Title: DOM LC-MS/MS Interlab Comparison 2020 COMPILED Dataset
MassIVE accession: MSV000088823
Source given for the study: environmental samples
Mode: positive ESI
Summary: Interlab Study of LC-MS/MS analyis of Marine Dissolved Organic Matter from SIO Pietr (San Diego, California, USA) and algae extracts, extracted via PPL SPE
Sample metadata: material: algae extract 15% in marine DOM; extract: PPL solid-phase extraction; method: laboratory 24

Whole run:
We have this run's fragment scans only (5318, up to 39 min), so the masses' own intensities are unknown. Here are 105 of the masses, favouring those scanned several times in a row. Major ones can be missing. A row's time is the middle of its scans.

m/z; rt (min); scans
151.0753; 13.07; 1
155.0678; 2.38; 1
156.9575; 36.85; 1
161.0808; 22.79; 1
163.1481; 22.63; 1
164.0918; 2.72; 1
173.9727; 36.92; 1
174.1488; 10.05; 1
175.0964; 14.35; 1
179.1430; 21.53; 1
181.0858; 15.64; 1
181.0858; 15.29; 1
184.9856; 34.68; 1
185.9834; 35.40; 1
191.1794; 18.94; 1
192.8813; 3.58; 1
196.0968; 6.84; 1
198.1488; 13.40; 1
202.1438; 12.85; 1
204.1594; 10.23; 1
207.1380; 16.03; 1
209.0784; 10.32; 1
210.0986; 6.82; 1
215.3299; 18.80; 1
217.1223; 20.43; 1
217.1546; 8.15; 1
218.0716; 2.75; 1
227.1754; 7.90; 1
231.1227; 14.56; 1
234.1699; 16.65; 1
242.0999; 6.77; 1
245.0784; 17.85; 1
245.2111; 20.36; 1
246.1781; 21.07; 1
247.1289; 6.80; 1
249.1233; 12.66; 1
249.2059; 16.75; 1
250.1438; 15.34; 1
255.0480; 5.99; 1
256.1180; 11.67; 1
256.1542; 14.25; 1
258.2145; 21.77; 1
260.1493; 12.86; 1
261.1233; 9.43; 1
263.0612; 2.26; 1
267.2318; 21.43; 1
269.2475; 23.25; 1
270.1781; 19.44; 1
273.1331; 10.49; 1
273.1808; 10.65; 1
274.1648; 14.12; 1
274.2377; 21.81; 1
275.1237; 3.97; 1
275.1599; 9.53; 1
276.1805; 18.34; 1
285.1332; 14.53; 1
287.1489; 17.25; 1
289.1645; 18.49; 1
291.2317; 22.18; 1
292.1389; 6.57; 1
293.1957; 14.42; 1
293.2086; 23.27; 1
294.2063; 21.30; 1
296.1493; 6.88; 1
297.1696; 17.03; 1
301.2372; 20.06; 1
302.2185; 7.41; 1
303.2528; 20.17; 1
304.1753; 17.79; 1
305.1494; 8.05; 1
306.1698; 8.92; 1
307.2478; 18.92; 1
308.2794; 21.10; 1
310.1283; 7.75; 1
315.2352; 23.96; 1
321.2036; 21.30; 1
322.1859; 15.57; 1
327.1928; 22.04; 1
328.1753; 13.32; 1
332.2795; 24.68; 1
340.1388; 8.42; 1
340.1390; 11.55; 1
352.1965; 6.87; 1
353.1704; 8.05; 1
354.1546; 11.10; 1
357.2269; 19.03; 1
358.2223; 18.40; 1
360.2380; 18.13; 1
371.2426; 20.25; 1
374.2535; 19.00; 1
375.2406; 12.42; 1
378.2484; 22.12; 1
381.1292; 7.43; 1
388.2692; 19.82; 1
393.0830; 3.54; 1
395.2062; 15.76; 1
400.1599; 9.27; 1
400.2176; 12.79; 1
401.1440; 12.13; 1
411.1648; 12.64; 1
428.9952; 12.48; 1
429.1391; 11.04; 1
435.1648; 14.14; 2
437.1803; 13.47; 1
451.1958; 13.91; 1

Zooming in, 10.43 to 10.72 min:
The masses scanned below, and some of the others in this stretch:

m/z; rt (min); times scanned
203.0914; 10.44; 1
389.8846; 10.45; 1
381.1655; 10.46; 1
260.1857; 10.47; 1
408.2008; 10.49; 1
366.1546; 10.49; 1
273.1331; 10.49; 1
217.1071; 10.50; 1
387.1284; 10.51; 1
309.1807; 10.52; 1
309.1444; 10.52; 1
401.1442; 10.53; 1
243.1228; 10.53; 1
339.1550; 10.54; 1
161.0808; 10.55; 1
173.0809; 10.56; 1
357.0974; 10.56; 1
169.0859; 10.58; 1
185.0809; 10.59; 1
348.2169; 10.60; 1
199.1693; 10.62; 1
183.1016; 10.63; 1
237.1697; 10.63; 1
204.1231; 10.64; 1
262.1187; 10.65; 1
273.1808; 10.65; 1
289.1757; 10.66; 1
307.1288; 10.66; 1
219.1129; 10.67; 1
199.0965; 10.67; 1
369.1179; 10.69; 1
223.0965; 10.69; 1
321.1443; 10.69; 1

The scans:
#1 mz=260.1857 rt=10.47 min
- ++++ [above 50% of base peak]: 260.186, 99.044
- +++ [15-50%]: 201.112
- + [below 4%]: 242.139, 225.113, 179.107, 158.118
Composition C13H26NO4+; not identified further.
Structure candidates for C13H26NO4 [M]+, most likely first: [4-carboxy-3-(3-methylbutanoyloxy)butyl]-trimethylazanium, CC(C)CC(=O)OC(CC[N+](C)(C)C)CC(=O)O (0.09); (4-carboxy-3-pentanoyloxybutyl)-trimethylazanium, CCCCC(=O)OC(CC[N+](C)(C)C)CC(=O)O (0.05); none of these (0.86)
Assigned peaks: 260.186: C13H26NO4+ precursor; 201.112: C10H17O4+; 99.044: C5H7O2+

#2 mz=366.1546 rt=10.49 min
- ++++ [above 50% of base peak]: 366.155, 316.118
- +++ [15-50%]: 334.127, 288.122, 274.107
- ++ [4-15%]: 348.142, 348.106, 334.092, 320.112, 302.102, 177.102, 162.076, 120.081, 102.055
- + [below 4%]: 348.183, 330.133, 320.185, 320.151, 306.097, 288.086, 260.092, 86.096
Ion C18H24NO7+, likely [M+H]+ of C18H23NO7; structure open.
Assigned peaks: 366.155: C18H24NO7+ precursor; 320.112: C16H18NO6+; 316.118: C17H18NO5+; 306.097: C15H16NO6+; 302.102: C16H16NO5+; 288.122: C16H18NO4+; 288.086: C15H14NO5+; 274.107: C15H16NO4+; 260.092: C14H14NO4+; 162.076: C6H12NO4+; 120.081: C8H10N+; 102.055: C4H8NO2+; 86.096: C5H12N+

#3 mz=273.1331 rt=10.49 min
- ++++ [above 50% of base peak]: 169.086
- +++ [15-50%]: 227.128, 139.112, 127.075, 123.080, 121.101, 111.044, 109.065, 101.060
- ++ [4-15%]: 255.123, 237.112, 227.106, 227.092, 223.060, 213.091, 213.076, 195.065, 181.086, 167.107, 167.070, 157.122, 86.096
Ion C13H21O6+; neutral C13H20O6, RDBE 4; structure open.
Assigned peaks: 255.123: C13H19O5+; 237.112: C13H17O4+; 227.128: C12H19O4+; 227.092: C11H15O5+; 213.076: C10H13O5+; 195.065: C10H11O4+; 181.086: C10H13O3+; 169.086: C9H13O3+; 167.107: C10H15O2+; 167.070: C9H11O3+; 157.122: C9H17O2+; 139.112: C9H15O+; 127.075: C7H11O2+; 123.080: C8H11O+; 121.101: C9H13+; 111.044: C6H7O2+; 109.065: C7H9O+; 101.060: C5H9O2+

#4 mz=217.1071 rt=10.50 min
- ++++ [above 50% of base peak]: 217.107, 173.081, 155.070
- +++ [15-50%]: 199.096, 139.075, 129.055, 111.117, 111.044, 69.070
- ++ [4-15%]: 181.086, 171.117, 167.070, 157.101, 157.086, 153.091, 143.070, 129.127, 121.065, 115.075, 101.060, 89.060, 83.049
Tentative composition C10H17O5+.
Assigned peaks: 217.107: C10H17O5+ precursor; 199.096: C10H15O4+; 181.086: C10H13O3+; 173.081: C8H13O4+; 167.070: C9H11O3+; 157.086: C8H13O3+; 155.070: C8H11O3+; 153.091: C9H13O2+; 143.070: C7H11O3+; 139.075: C8H11O2+; 129.127: C8H17O+; 129.055: C6H9O3+; 121.065: C8H9O+; 115.075: C6H11O2+; 111.117: C8H15+; 111.044: C6H7O2+; 101.060: C5H9O2+; 89.060: C4H9O2+; 83.049: C5H7O+; 69.070: C5H9+

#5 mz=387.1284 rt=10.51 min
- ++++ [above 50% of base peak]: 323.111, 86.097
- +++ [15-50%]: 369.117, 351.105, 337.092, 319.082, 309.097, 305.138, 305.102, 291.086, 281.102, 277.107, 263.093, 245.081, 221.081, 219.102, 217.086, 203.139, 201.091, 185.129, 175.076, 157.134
Neutral losses: H2O to 369.117. Low-mass fragments fit 157.134 C8H17N2O+, 86.097 C5H12N+. Commonly read as 86.097 (leucine or isoleucine immonium), though other structures fit. Formula: undetermined. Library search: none.

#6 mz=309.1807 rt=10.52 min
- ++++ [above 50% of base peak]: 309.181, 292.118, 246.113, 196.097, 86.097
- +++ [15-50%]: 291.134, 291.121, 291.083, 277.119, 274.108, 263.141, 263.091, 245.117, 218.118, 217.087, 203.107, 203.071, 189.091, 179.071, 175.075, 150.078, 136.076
Tentative composition C16H25N2O4+. This spectrum alone may not be enough to confirm it.
Assigned peaks: 309.181: C16H25N2O4+ precursor; 246.113: C14H16NO3+; 245.117: C15H17O3+; 218.118: C13H16NO2+; 203.107: C13H15O2+; 196.097: C10H14NO3+; 189.091: C12H13O2+; 179.071: C10H11O3+; 175.075: C11H11O2+; 136.076: C8H10NO+; 86.097: C5H12N+

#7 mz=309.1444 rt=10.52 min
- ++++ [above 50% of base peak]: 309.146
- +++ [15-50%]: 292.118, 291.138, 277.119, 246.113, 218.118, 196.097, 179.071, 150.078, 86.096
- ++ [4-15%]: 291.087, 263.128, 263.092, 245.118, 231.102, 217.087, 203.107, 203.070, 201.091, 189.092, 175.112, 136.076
Ion C15H21N2O5+, likely [M+H]+ of C15H20N2O5; structure open.
Assigned peaks: 309.146: C15H21N2O5+ precursor; 292.118: C15H18NO5+; 277.119: C14H17N2O4+; 263.092: C14H15O5+; 246.113: C14H16NO3+; 231.102: C14H15O3+; 218.118: C13H16NO2+; 217.087: C13H13O3+; 203.107: C13H15O2+; 203.070: C12H11O3+; 201.091: C13H13O2+; 196.097: C10H14NO3+; 189.092: C12H13O2+; 179.071: C10H11O3+; 175.112: C12H15O+; 136.076: C8H10NO+; 86.096: C5H12N+

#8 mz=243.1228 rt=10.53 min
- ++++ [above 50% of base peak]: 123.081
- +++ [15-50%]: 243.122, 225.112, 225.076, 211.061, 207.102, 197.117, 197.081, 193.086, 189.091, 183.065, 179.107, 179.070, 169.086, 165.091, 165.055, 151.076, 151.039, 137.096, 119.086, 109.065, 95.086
Ion C12H19O5+, likely [M+H]+ of C12H18O5; structure open.
Assigned peaks: 243.122: C12H19O5+ precursor; 225.112: C12H17O4+; 207.102: C12H15O3+; 197.117: C11H17O3+; 197.081: C10H13O4+; 193.086: C11H13O3+; 189.091: C12H13O2+; 183.065: C9H11O4+; 179.107: C11H15O2+; 179.070: C10H11O3+; 169.086: C9H13O3+; 165.091: C10H13O2+; 165.055: C9H9O3+; 151.076: C9H11O2+; 137.096: C9H13O+; 123.081: C8H11O+; 119.086: C9H11+; 109.065: C7H9O+; 95.086: C7H11+

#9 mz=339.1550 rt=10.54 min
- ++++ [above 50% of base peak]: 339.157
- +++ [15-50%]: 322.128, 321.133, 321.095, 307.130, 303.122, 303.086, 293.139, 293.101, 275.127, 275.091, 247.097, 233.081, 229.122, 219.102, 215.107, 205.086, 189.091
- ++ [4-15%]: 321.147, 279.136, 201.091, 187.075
Composition C16H23N2O6+; not identified further. This ion alone may not settle the call.
Assigned peaks: 339.157: C16H23N2O6+ precursor; 322.128: C16H20NO6+; 307.130: C15H19N2O5+; 275.091: C15H15O5+; 247.097: C14H15O4+; 233.081: C13H13O4+; 229.122: C15H17O2+; 219.102: C13H15O3+; 215.107: C14H15O2+; 205.086: C12H13O3+; 201.091: C13H13O2+; 189.091: C12H13O2+; 187.075: C12H11O2+

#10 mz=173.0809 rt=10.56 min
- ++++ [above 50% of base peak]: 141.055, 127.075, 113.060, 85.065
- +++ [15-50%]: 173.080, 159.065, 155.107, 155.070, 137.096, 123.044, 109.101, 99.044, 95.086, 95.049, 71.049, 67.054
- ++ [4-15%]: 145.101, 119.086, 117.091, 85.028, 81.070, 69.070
Composition C8H13O4+; not identified further.
Assigned peaks: 173.080: C8H13O4+ precursor; 159.065: C7H11O4+; 155.070: C8H11O3+; 141.055: C7H9O3+; 127.075: C7H11O2+; 123.044: C7H7O2+; 117.091: C6H13O2+; 113.060: C6H9O2+; 99.044: C5H7O2+; 95.086: C7H11+; 95.049: C6H7O+; 85.065: C5H9O+; 85.028: C4H5O2+; 81.070: C6H9+; 71.049: C4H7O+; 69.070: C5H9+; 67.054: C5H7+

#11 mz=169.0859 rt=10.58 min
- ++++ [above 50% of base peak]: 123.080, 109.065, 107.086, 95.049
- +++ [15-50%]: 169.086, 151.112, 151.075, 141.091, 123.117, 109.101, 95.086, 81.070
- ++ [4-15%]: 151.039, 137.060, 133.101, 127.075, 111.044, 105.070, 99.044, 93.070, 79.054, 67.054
Composition C9H13O3+; not identified further.
Assigned peaks: 169.086: C9H13O3+ precursor; 151.075: C9H11O2+; 141.091: C8H13O2+; 137.060: C8H9O2+; 127.075: C7H11O2+; 123.080: C8H11O+; 111.044: C6H7O2+; 109.065: C7H9O+; 107.086: C8H11+; 105.070: C8H9+; 99.044: C5H7O2+; 95.086: C7H11+; 95.049: C6H7O+; 93.070: C7H9+; 81.070: C6H9+; 79.054: C6H7+; 67.054: C5H7+

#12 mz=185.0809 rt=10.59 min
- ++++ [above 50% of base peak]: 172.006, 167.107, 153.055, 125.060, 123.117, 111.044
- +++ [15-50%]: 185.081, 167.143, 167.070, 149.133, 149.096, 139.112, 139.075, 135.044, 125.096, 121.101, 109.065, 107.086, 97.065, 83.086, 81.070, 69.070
Composition C9H13O4+; not identified further.
Assigned peaks: 185.081: C9H13O4+ precursor; 167.070: C9H11O3+; 153.055: C8H9O3+; 139.075: C8H11O2+; 135.044: C8H7O2+; 125.060: C7H9O2+; 111.044: C6H7O2+; 109.065: C7H9O+; 107.086: C8H11+; 97.065: C6H9O+; 83.086: C6H11+; 81.070: C6H9+; 69.070: C5H9+

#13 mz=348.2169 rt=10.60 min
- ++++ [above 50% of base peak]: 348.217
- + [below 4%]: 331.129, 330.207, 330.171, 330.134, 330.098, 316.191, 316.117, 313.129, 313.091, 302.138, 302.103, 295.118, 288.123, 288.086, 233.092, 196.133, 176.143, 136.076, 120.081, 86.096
Tentative composition C20H30NO4+.

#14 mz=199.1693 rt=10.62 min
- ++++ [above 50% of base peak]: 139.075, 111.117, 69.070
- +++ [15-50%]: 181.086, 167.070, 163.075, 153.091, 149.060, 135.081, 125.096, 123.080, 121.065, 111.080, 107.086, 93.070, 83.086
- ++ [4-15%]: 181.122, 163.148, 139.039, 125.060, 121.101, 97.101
Composition C12H23O2+; not identified further.
Assigned peaks: 163.148: C12H19+; 125.096: C8H13O+; 121.101: C9H13+; 111.117: C8H15+; 111.080: C7H11O+; 107.086: C8H11+; 97.101: C7H13+; 93.070: C7H9+; 83.086: C6H11+; 69.070: C5H9+

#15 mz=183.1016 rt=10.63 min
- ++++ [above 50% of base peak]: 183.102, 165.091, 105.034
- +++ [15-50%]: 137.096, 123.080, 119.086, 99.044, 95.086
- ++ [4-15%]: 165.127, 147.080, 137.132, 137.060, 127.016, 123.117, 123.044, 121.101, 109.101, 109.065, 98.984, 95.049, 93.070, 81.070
Ion C10H15O3+, likely [M+H]+ of C10H14O3; structure open.
Assigned peaks: 183.102: C10H15O3+ precursor; 165.091: C10H13O2+; 147.080: C10H11O+; 137.096: C9H13O+; 137.060: C8H9O2+; 123.080: C8H11O+; 123.044: C7H7O2+; 121.101: C9H13+; 119.086: C9H11+; 109.101: C8H13+; 109.065: C7H9O+; 105.034: C7H5O+; 99.044: C5H7O2+; 95.086: C7H11+; 95.049: C6H7O+; 93.070: C7H9+; 81.070: C6H9+

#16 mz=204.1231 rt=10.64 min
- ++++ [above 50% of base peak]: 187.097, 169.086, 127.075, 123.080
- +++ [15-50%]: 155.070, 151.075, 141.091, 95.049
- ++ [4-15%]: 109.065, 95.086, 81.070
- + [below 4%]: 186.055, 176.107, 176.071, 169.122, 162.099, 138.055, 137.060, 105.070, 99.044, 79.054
Ion C9H18NO4+, likely [M+NH4]+ of C9H14O4; structure open.
Assigned peaks: 187.097: C9H15O4+; 169.086: C9H13O3+; 155.070: C8H11O3+; 151.075: C9H11O2+; 141.091: C8H13O2+; 127.075: C7H11O2+; 123.080: C8H11O+; 109.065: C7H9O+; 95.086: C7H11+; 95.049: C6H7O+; 81.070: C6H9+

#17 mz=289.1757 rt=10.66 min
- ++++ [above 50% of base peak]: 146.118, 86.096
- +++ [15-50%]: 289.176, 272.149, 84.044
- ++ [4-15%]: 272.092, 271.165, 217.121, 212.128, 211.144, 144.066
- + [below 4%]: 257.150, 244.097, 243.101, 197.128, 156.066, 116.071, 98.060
Ion C13H25N2O5+, likely [M+H]+ of C13H24N2O5; structure open. Class: Carboxylic acids and derivatives.
Structure candidates for C13H24N2O5 [M+H]+, most likely first: COC(=O)C(N)CCC(=O)NC(CC(C)C)C(=O)OC (in silico) (0.13); none of these (0.87)
Assigned peaks: 289.176: C13H25N2O5+ precursor; 272.149: C13H22NO5+; 271.165: C13H23N2O4+; 212.128: C11H18NO3+; 211.144: C11H19N2O2+; 146.118: C7H16NO2+; 144.066: C6H10NO3+; 86.096: C5H12N+; 84.044: C4H6NO+

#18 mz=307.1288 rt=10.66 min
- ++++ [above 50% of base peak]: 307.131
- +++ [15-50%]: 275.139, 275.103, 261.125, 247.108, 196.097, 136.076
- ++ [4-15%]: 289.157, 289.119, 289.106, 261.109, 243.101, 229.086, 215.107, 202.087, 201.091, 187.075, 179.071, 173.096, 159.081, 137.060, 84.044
Composition C15H19N2O5+; not identified further.
Assigned peaks: 307.131: C15H19N2O5+ precursor; 289.119: C15H17N2O4+; 275.103: C14H15N2O4+; 247.108: C13H15N2O3+; 229.086: C14H13O3+; 215.107: C14H15O2+; 202.087: C12H12NO2+; 201.091: C13H13O2+; 196.097: C10H14NO3+; 187.075: C12H11O2+; 179.071: C10H11O3+; 173.096: C12H13O+; 159.081: C11H11O+; 137.060: C8H9O2+; 136.076: C8H10NO+; 84.044: C4H6NO+

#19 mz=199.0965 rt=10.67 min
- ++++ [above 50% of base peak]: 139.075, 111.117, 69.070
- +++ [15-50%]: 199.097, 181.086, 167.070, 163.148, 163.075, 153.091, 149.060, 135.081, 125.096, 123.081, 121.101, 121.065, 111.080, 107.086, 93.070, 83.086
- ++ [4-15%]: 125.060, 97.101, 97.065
Ion C10H15O4+, likely [M+H]+ of C10H14O4; structure open.
Assigned peaks: 199.097: C10H15O4+ precursor; 181.086: C10H13O3+; 167.070: C9H11O3+; 163.075: C10H11O2+; 153.091: C9H13O2+; 149.060: C9H9O2+; 139.075: C8H11O2+; 135.081: C9H11O+; 125.096: C8H13O+; 125.060: C7H9O2+; 123.081: C8H11O+; 121.101: C9H13+; 121.065: C8H9O+; 111.117: C8H15+; 111.080: C7H11O+; 107.086: C8H11+; 97.101: C7H13+; 97.065: C6H9O+; 93.070: C7H9+; 83.086: C6H11+; 69.070: C5H9+

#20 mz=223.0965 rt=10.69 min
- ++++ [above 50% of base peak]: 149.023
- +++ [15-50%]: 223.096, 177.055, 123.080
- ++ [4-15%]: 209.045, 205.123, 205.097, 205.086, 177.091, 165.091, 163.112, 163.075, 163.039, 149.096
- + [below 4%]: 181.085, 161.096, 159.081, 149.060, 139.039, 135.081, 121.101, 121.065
Ion C12H15O4+, likely [M+H]+ of C12H14O4; structure open.
Assigned peaks: 223.096: C12H15O4+ precursor; 205.086: C12H13O3+; 177.091: C11H13O2+; 177.055: C10H9O3+; 165.091: C10H13O2+; 163.075: C10H11O2+; 163.039: C9H7O3+; 149.096: C10H13O+; 149.023: C8H5O3+; 123.080: C8H11O+

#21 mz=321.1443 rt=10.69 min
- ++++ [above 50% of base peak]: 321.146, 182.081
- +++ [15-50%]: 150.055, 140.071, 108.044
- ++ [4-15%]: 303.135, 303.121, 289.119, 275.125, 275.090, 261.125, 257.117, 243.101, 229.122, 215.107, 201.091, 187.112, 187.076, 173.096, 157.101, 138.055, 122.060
Composition C16H21N2O5+; not identified further.
Assigned peaks: 321.146: C16H21N2O5+ precursor; 303.135: C16H19N2O4+; 289.119: C15H17N2O4+; 243.101: C15H15O3+; 229.122: C15H17O2+; 215.107: C14H15O2+; 201.091: C13H13O2+; 187.112: C13H15O+; 187.076: C12H11O2+; 182.081: C9H12NO3+; 173.096: C12H13O+; 157.101: C12H13+; 150.055: C8H8NO2+; 140.071: C7H10NO2+; 138.055: C7H8NO2+; 122.060: C7H8NO+; 108.044: C6H6NO+

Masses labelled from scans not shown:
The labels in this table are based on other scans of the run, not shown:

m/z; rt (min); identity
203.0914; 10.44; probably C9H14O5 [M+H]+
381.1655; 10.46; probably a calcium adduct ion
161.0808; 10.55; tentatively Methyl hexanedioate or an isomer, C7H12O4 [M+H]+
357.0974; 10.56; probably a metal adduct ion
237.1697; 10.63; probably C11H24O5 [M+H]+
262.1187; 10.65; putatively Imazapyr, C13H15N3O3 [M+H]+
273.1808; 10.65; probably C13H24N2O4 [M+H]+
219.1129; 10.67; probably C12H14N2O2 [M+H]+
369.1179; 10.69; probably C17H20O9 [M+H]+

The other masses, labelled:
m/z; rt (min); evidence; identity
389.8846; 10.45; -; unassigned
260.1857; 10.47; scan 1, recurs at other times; C13H26NO4+ (perhaps background, or a peak's tail)
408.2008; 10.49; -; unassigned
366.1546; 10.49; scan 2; probably C18H23NO7 [M+H]+
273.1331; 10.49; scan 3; C13H21O6+
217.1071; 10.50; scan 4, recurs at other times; tentatively C10H17O5+ (perhaps background, or a peak's tail)
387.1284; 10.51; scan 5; unassigned
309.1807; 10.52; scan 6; tentatively C16H25N2O4+
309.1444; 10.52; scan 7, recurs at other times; probably C15H20N2O5 [M+H]+ (perhaps background, or a peak's tail)
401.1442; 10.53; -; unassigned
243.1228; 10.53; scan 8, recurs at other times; probably C12H18O5 [M+H]+ (perhaps background, or a peak's tail)
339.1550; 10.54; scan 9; probably C16H23N2O6+
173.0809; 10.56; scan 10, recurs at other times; C8H13O4+ (perhaps background, or a peak's tail)
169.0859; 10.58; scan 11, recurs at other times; C9H13O3+ (perhaps background, or a peak's tail)
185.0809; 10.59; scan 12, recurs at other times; C9H13O4+ (perhaps background, or a peak's tail)
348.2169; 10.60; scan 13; tentatively C20H30NO4+
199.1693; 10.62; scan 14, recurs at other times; C12H23O2+ (perhaps background, or a peak's tail)
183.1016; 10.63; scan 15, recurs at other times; probably C10H14O3 [M+H]+ (perhaps background, or a peak's tail)
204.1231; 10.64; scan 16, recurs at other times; probably C9H14O4 [M+NH4]+ (perhaps background, or a peak's tail)
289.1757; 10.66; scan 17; probably C13H24N2O5 [M+H]+
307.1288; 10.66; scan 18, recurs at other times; C15H19N2O5+ (perhaps background, or a peak's tail)
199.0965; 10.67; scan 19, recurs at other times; probably C10H14O4 [M+H]+ (perhaps background, or a peak's tail)
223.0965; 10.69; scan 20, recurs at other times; probably C12H14O4 [M+H]+ (perhaps background, or a peak's tail)
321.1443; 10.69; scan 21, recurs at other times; C16H21N2O5+ (perhaps background, or a peak's tail)